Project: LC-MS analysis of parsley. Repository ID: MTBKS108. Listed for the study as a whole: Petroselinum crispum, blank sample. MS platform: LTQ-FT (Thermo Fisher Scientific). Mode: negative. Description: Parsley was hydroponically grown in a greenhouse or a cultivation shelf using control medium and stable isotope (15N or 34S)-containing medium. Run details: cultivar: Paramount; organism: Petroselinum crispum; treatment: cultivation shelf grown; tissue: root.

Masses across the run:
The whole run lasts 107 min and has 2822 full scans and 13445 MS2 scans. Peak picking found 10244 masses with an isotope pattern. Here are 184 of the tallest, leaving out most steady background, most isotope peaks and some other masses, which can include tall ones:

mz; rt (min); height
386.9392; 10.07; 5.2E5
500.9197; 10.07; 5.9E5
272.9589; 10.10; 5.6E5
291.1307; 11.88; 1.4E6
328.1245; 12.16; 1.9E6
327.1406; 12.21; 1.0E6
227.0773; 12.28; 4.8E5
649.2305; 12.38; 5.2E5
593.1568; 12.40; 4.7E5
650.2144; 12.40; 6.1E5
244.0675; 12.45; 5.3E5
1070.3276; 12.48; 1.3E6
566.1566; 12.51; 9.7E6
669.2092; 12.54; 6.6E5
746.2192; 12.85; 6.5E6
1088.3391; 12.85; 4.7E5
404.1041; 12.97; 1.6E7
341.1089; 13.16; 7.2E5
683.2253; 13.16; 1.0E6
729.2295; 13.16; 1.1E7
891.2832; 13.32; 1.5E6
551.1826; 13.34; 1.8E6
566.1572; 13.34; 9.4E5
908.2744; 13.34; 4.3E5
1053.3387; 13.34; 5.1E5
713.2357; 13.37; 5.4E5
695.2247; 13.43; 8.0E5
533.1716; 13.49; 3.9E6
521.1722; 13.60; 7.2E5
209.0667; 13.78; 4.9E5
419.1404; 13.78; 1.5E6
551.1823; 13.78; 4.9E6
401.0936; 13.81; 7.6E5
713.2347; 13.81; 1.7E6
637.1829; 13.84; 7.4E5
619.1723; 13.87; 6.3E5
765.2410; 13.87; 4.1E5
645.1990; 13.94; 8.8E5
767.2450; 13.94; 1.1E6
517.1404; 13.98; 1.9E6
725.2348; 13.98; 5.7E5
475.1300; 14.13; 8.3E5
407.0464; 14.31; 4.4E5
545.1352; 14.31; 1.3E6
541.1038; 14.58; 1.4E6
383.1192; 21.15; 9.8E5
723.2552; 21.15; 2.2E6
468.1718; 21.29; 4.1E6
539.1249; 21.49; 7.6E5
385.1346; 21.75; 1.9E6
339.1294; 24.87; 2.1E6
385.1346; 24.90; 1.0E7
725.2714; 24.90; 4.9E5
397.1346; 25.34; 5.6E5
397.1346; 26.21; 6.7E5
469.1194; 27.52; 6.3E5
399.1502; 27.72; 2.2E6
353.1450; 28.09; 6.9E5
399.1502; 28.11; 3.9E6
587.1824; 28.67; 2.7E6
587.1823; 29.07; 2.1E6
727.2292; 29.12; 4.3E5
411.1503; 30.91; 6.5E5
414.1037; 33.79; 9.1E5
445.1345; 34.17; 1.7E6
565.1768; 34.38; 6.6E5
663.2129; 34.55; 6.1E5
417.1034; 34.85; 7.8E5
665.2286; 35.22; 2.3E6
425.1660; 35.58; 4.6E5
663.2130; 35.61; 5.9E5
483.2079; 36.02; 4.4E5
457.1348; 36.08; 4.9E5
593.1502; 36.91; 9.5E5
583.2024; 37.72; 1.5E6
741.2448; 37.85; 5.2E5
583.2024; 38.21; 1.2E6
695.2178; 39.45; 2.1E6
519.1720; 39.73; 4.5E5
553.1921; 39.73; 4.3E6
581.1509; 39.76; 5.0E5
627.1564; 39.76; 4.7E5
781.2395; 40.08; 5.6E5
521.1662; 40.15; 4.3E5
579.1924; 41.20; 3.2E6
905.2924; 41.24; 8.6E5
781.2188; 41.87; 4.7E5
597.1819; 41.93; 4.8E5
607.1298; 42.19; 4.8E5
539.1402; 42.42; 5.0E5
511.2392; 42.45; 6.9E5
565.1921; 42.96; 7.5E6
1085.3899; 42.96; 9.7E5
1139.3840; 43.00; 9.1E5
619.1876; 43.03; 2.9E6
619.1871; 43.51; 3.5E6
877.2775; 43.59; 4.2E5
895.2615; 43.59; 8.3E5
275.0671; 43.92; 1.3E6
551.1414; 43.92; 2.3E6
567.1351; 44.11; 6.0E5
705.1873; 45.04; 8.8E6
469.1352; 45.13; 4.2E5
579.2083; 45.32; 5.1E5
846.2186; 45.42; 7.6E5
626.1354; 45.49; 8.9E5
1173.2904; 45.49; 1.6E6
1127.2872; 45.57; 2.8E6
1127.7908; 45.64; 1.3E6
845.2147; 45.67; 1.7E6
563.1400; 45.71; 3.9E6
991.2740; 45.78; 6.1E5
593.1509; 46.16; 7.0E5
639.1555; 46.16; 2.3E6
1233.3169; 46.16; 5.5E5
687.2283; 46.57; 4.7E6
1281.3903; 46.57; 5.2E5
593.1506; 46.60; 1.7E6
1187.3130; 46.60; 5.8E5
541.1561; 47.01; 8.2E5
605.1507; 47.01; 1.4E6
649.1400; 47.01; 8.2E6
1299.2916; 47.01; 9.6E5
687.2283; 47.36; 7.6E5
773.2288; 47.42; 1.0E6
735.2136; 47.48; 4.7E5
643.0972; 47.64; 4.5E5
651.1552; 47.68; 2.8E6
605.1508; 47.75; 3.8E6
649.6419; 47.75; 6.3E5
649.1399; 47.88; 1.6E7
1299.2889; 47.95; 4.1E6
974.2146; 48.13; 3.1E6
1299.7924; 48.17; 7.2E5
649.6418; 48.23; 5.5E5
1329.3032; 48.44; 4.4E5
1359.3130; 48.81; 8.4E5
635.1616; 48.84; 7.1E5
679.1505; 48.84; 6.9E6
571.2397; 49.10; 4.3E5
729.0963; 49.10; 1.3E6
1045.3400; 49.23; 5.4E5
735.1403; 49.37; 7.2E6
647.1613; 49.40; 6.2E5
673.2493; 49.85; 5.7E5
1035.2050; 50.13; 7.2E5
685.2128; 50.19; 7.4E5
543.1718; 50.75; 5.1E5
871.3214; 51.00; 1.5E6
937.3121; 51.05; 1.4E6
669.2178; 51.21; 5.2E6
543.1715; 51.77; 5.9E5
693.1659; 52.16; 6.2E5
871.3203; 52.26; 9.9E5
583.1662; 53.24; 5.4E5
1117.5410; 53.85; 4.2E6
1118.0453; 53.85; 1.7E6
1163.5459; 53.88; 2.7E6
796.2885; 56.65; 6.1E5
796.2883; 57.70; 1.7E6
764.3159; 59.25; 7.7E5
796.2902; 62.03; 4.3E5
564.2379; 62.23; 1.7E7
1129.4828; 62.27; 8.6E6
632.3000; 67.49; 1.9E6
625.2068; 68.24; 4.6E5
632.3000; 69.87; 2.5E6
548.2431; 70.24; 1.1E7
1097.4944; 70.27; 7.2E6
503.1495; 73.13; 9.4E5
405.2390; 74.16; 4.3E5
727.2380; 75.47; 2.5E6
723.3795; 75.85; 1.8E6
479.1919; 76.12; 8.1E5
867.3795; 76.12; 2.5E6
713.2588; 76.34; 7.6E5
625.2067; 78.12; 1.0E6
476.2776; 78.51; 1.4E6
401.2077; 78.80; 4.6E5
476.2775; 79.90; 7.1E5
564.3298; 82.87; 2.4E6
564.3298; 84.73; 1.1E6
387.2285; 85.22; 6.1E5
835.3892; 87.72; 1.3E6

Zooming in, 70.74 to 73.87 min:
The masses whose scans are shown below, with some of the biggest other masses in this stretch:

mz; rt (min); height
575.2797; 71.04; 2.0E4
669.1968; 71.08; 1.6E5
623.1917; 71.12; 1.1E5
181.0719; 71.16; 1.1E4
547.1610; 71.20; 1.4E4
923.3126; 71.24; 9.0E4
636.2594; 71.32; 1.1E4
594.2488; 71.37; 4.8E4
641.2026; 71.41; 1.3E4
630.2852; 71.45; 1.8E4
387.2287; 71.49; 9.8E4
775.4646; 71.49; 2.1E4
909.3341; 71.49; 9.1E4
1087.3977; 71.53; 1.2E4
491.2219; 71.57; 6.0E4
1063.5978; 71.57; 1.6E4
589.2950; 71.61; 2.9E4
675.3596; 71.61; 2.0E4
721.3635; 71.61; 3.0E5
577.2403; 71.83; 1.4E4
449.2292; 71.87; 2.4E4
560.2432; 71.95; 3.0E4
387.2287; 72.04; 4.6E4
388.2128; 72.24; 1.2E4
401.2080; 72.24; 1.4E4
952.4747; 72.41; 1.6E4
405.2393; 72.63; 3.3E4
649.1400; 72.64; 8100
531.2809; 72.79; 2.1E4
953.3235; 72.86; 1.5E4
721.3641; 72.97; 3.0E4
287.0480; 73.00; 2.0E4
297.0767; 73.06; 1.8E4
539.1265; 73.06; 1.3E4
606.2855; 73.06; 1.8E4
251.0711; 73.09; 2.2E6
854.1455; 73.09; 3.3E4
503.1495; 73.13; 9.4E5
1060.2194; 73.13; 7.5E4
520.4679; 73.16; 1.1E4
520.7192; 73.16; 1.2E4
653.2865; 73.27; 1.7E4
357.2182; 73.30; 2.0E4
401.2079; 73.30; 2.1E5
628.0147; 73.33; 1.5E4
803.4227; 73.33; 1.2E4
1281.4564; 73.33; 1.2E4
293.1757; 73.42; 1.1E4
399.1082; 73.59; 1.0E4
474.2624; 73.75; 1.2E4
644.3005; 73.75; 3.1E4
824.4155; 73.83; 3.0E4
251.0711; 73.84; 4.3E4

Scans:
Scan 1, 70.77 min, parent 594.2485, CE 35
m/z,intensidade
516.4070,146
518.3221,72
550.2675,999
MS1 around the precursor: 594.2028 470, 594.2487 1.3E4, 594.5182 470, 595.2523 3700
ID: Candidate ion formulas, none certain: C29H41NO10P- 0.13.

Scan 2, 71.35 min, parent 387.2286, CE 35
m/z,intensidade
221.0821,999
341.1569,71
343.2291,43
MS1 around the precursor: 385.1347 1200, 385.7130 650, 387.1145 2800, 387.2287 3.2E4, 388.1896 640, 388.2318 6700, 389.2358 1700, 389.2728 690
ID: Tentative composition C22H31N2O4-. A better scan would help confirm this.
Annotated peaks: 221.0821 = C12H13O4-

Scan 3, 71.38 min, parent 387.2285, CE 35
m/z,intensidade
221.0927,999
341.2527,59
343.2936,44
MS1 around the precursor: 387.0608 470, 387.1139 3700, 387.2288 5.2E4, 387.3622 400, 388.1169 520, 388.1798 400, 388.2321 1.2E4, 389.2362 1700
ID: Tentative composition C22H31N2O4-. A better scan would help confirm this.
Annotated peaks: 221.0927 = C11H13N2O3-

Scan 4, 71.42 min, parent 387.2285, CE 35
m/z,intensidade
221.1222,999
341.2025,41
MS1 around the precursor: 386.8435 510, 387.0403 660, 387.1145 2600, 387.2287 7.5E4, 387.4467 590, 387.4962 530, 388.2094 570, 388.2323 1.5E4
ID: Tentative composition C22H31N2O4-. A better scan would help confirm this.

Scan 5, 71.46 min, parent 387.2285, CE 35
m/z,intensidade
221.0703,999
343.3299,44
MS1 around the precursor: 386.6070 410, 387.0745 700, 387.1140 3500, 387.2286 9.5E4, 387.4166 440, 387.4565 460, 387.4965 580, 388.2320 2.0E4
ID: Tentative composition C22H31N2O4-. A better scan would help confirm this.
Annotated peaks: 221.0703 = C11H11NO4-•

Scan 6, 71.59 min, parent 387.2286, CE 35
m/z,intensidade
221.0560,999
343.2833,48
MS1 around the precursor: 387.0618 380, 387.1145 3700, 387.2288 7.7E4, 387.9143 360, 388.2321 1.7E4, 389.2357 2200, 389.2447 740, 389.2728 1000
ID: Candidate ion formulas, none certain: C22H31N2O4- 0.79.

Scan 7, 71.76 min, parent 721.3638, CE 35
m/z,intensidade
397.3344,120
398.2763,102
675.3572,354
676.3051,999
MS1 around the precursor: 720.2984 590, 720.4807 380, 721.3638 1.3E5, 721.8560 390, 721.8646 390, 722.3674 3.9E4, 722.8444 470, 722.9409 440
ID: Mass differences fit C2H7N to 676.3051, CH2O2 to 675.3572. Candidate ion formulas, none certain: C28H58N4O15P- 0.12.

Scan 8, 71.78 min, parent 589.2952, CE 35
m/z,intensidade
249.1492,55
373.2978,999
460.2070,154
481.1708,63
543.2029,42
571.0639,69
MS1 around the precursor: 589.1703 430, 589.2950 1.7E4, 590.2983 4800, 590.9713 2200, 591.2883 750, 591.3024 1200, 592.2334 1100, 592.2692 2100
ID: Candidate ion formulas, none certain: C31H45N2O7S- 0.25.

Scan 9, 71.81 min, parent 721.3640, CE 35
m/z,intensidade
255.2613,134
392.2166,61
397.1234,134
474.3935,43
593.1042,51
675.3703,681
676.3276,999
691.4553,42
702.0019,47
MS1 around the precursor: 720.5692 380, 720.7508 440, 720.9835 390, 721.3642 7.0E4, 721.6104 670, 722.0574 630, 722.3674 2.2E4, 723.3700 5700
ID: Tentative composition C34H57O16-.

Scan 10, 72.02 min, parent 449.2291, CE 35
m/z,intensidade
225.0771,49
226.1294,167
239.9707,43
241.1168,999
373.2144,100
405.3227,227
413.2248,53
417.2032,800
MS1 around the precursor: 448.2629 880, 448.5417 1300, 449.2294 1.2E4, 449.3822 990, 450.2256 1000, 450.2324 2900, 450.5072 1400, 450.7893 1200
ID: Mass differences fit CH4O to 417.2032. Candidate ion formulas, none certain: C23H33N2O7- 0.75. Assuming C23H33N2O7-: peaks explained: 417.2032 C22H29N2O6-, 373.2144 C21H29N2O4-, 226.1294 C8H20NO6-, 225.0771 C11H13O5-.

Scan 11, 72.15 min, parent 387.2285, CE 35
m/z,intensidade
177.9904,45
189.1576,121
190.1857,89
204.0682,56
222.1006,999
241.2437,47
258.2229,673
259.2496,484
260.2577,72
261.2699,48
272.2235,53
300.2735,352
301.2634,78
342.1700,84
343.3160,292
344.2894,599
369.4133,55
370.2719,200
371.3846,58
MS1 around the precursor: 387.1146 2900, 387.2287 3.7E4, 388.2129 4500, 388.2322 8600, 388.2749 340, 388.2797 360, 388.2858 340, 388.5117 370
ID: Tentative composition C22H31N2O4-. Much of the strong signal is not assigned to this ion.

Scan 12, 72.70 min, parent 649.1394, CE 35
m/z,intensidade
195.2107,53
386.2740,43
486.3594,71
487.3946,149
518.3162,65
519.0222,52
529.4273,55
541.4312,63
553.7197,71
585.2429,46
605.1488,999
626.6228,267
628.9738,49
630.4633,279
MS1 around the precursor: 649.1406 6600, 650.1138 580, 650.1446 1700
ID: Mass differences fit CO2 to 605.1488. Candidate ion formulas, none certain: C29H29O17- 0.20.

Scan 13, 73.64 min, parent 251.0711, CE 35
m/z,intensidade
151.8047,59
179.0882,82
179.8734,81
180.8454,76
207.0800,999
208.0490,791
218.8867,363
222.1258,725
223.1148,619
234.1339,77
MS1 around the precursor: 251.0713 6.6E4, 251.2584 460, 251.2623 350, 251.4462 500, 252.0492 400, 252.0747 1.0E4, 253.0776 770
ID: Tentative composition C16H11O3-.

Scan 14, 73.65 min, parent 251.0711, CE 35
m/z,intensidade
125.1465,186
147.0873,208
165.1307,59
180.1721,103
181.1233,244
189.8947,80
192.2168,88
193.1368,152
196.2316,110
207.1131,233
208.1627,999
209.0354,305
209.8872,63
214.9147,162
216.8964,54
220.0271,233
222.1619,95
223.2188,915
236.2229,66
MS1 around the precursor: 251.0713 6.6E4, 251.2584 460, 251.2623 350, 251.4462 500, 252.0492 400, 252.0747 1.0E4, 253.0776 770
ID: Tentative composition C16H11O3-. A better scan would help confirm this. Much of the strong signal is not assigned to this ion.

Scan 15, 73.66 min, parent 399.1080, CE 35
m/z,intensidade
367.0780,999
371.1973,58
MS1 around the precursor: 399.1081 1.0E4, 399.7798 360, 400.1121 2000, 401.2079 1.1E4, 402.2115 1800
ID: Tentative composition C21H19O8-. Much of the strong signal is not assigned to this ion.

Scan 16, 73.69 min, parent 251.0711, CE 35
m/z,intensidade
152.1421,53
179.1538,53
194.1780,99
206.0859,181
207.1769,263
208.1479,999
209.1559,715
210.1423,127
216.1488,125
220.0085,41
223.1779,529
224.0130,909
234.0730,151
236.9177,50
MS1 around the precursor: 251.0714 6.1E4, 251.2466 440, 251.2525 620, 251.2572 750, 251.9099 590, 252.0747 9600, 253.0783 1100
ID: Tentative composition C16H11O3-. A better scan would help confirm this. Much of the strong signal is not assigned to this ion.

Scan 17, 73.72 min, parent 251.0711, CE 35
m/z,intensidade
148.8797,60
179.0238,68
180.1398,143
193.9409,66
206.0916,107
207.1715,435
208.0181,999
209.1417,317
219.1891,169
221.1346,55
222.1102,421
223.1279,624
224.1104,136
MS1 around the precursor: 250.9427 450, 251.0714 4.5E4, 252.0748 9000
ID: Tentative composition C16H11O3-. A better scan would help confirm this.

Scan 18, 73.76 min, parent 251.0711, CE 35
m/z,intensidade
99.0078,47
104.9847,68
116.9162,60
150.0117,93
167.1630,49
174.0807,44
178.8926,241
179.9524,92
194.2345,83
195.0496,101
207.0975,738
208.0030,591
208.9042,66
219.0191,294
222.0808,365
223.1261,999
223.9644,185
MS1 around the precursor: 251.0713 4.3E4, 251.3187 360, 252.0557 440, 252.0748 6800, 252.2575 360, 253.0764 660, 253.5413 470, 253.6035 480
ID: Tentative composition C16H11O3-. A better scan would help confirm this.

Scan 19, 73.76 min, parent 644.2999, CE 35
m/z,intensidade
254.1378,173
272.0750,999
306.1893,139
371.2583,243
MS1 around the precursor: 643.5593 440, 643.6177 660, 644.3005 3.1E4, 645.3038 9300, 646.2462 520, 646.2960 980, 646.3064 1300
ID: Candidate ion formulas, none certain: C33H46N3O8S- 0.14.

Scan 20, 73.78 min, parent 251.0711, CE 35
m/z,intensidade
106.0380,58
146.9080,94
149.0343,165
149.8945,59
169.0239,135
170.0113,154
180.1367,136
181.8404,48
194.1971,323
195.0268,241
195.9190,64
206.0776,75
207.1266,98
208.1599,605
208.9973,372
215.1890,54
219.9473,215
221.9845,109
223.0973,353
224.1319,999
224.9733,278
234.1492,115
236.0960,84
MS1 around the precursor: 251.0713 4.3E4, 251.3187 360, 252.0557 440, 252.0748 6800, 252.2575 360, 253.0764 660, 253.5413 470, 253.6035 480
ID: Tentative composition C16H11O3-. A better scan would help confirm this. Much of the strong signal is not assigned to this ion.

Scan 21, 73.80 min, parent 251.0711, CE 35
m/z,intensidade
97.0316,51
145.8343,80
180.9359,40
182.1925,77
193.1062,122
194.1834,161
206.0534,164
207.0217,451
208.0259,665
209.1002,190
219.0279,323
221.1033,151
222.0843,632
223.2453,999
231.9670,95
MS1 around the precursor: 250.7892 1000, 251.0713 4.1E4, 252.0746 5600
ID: Tentative composition C16H11O3-. A better scan would help confirm this.

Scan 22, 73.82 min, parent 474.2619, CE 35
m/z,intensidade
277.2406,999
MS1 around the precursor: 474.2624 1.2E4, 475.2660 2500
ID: Probably LPE 18:3, C23H42NO7P, as [M-H]-. A better scan would help confirm this.
Annotated peaks: 277.2406 = C18H31NO-•

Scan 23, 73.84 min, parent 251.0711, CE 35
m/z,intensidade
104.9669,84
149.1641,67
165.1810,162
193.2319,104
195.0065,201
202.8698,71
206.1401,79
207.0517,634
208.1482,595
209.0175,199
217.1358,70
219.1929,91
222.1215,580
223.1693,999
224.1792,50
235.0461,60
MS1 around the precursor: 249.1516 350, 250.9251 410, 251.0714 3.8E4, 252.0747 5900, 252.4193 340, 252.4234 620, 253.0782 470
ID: Tentative composition C16H11O3-. A better scan would help confirm this.

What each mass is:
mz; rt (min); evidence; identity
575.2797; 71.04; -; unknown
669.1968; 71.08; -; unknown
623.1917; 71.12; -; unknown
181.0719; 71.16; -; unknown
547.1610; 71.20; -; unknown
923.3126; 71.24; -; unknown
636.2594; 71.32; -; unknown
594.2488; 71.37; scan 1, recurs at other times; unknown (perhaps background, or a peak's tail)
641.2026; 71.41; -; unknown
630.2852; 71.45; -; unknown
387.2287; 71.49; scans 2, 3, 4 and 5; tentatively C22H31N2O4-
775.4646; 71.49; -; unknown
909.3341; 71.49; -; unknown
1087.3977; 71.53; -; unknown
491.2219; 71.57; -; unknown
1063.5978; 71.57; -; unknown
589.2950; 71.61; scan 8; unknown
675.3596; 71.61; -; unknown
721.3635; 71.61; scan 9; tentatively C34H57O16-
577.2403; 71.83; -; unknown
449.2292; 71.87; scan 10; unknown
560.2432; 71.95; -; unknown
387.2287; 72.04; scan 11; tentatively C22H31N2O4- (the spectrum may be mixed)
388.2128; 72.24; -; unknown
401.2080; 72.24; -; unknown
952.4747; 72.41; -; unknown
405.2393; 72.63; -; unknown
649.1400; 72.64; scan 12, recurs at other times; unknown (perhaps background, or a peak's tail)
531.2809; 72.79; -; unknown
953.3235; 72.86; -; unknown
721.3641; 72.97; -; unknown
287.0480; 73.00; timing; probably [M+Cl]- of the molecule that gives 251.0711 (tentatively C16H12O3)
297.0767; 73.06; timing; probably [M+HCOO]- of the molecule that gives 251.0711 (tentatively C16H12O3)
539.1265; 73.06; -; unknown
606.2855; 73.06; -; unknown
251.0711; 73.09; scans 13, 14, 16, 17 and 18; tentatively C16H11O3-, which with 297.0767 and 287.0480 fits [M-H]- of C16H12O3
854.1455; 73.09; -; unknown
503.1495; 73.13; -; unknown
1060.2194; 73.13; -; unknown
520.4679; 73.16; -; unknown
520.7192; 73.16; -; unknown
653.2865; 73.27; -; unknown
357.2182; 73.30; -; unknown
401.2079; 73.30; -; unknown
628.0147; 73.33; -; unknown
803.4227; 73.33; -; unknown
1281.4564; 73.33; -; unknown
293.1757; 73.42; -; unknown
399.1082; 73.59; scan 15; tentatively C21H19O8- (the spectrum may be mixed)
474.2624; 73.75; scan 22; likely LPE 18:3, C23H42NO7P [M-H]-
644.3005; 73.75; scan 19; unknown
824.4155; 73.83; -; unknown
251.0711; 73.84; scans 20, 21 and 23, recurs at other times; tentatively C16H11O3- (the spectrum may be mixed) (perhaps background, or a peak's tail)

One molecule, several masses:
- At 73.09 min, 3 masses probably come from one molecule, C16H12O3: 251.0711 [M-H]-, 297.0767 [M+HCOO]- and 287.0480 [M+Cl]-.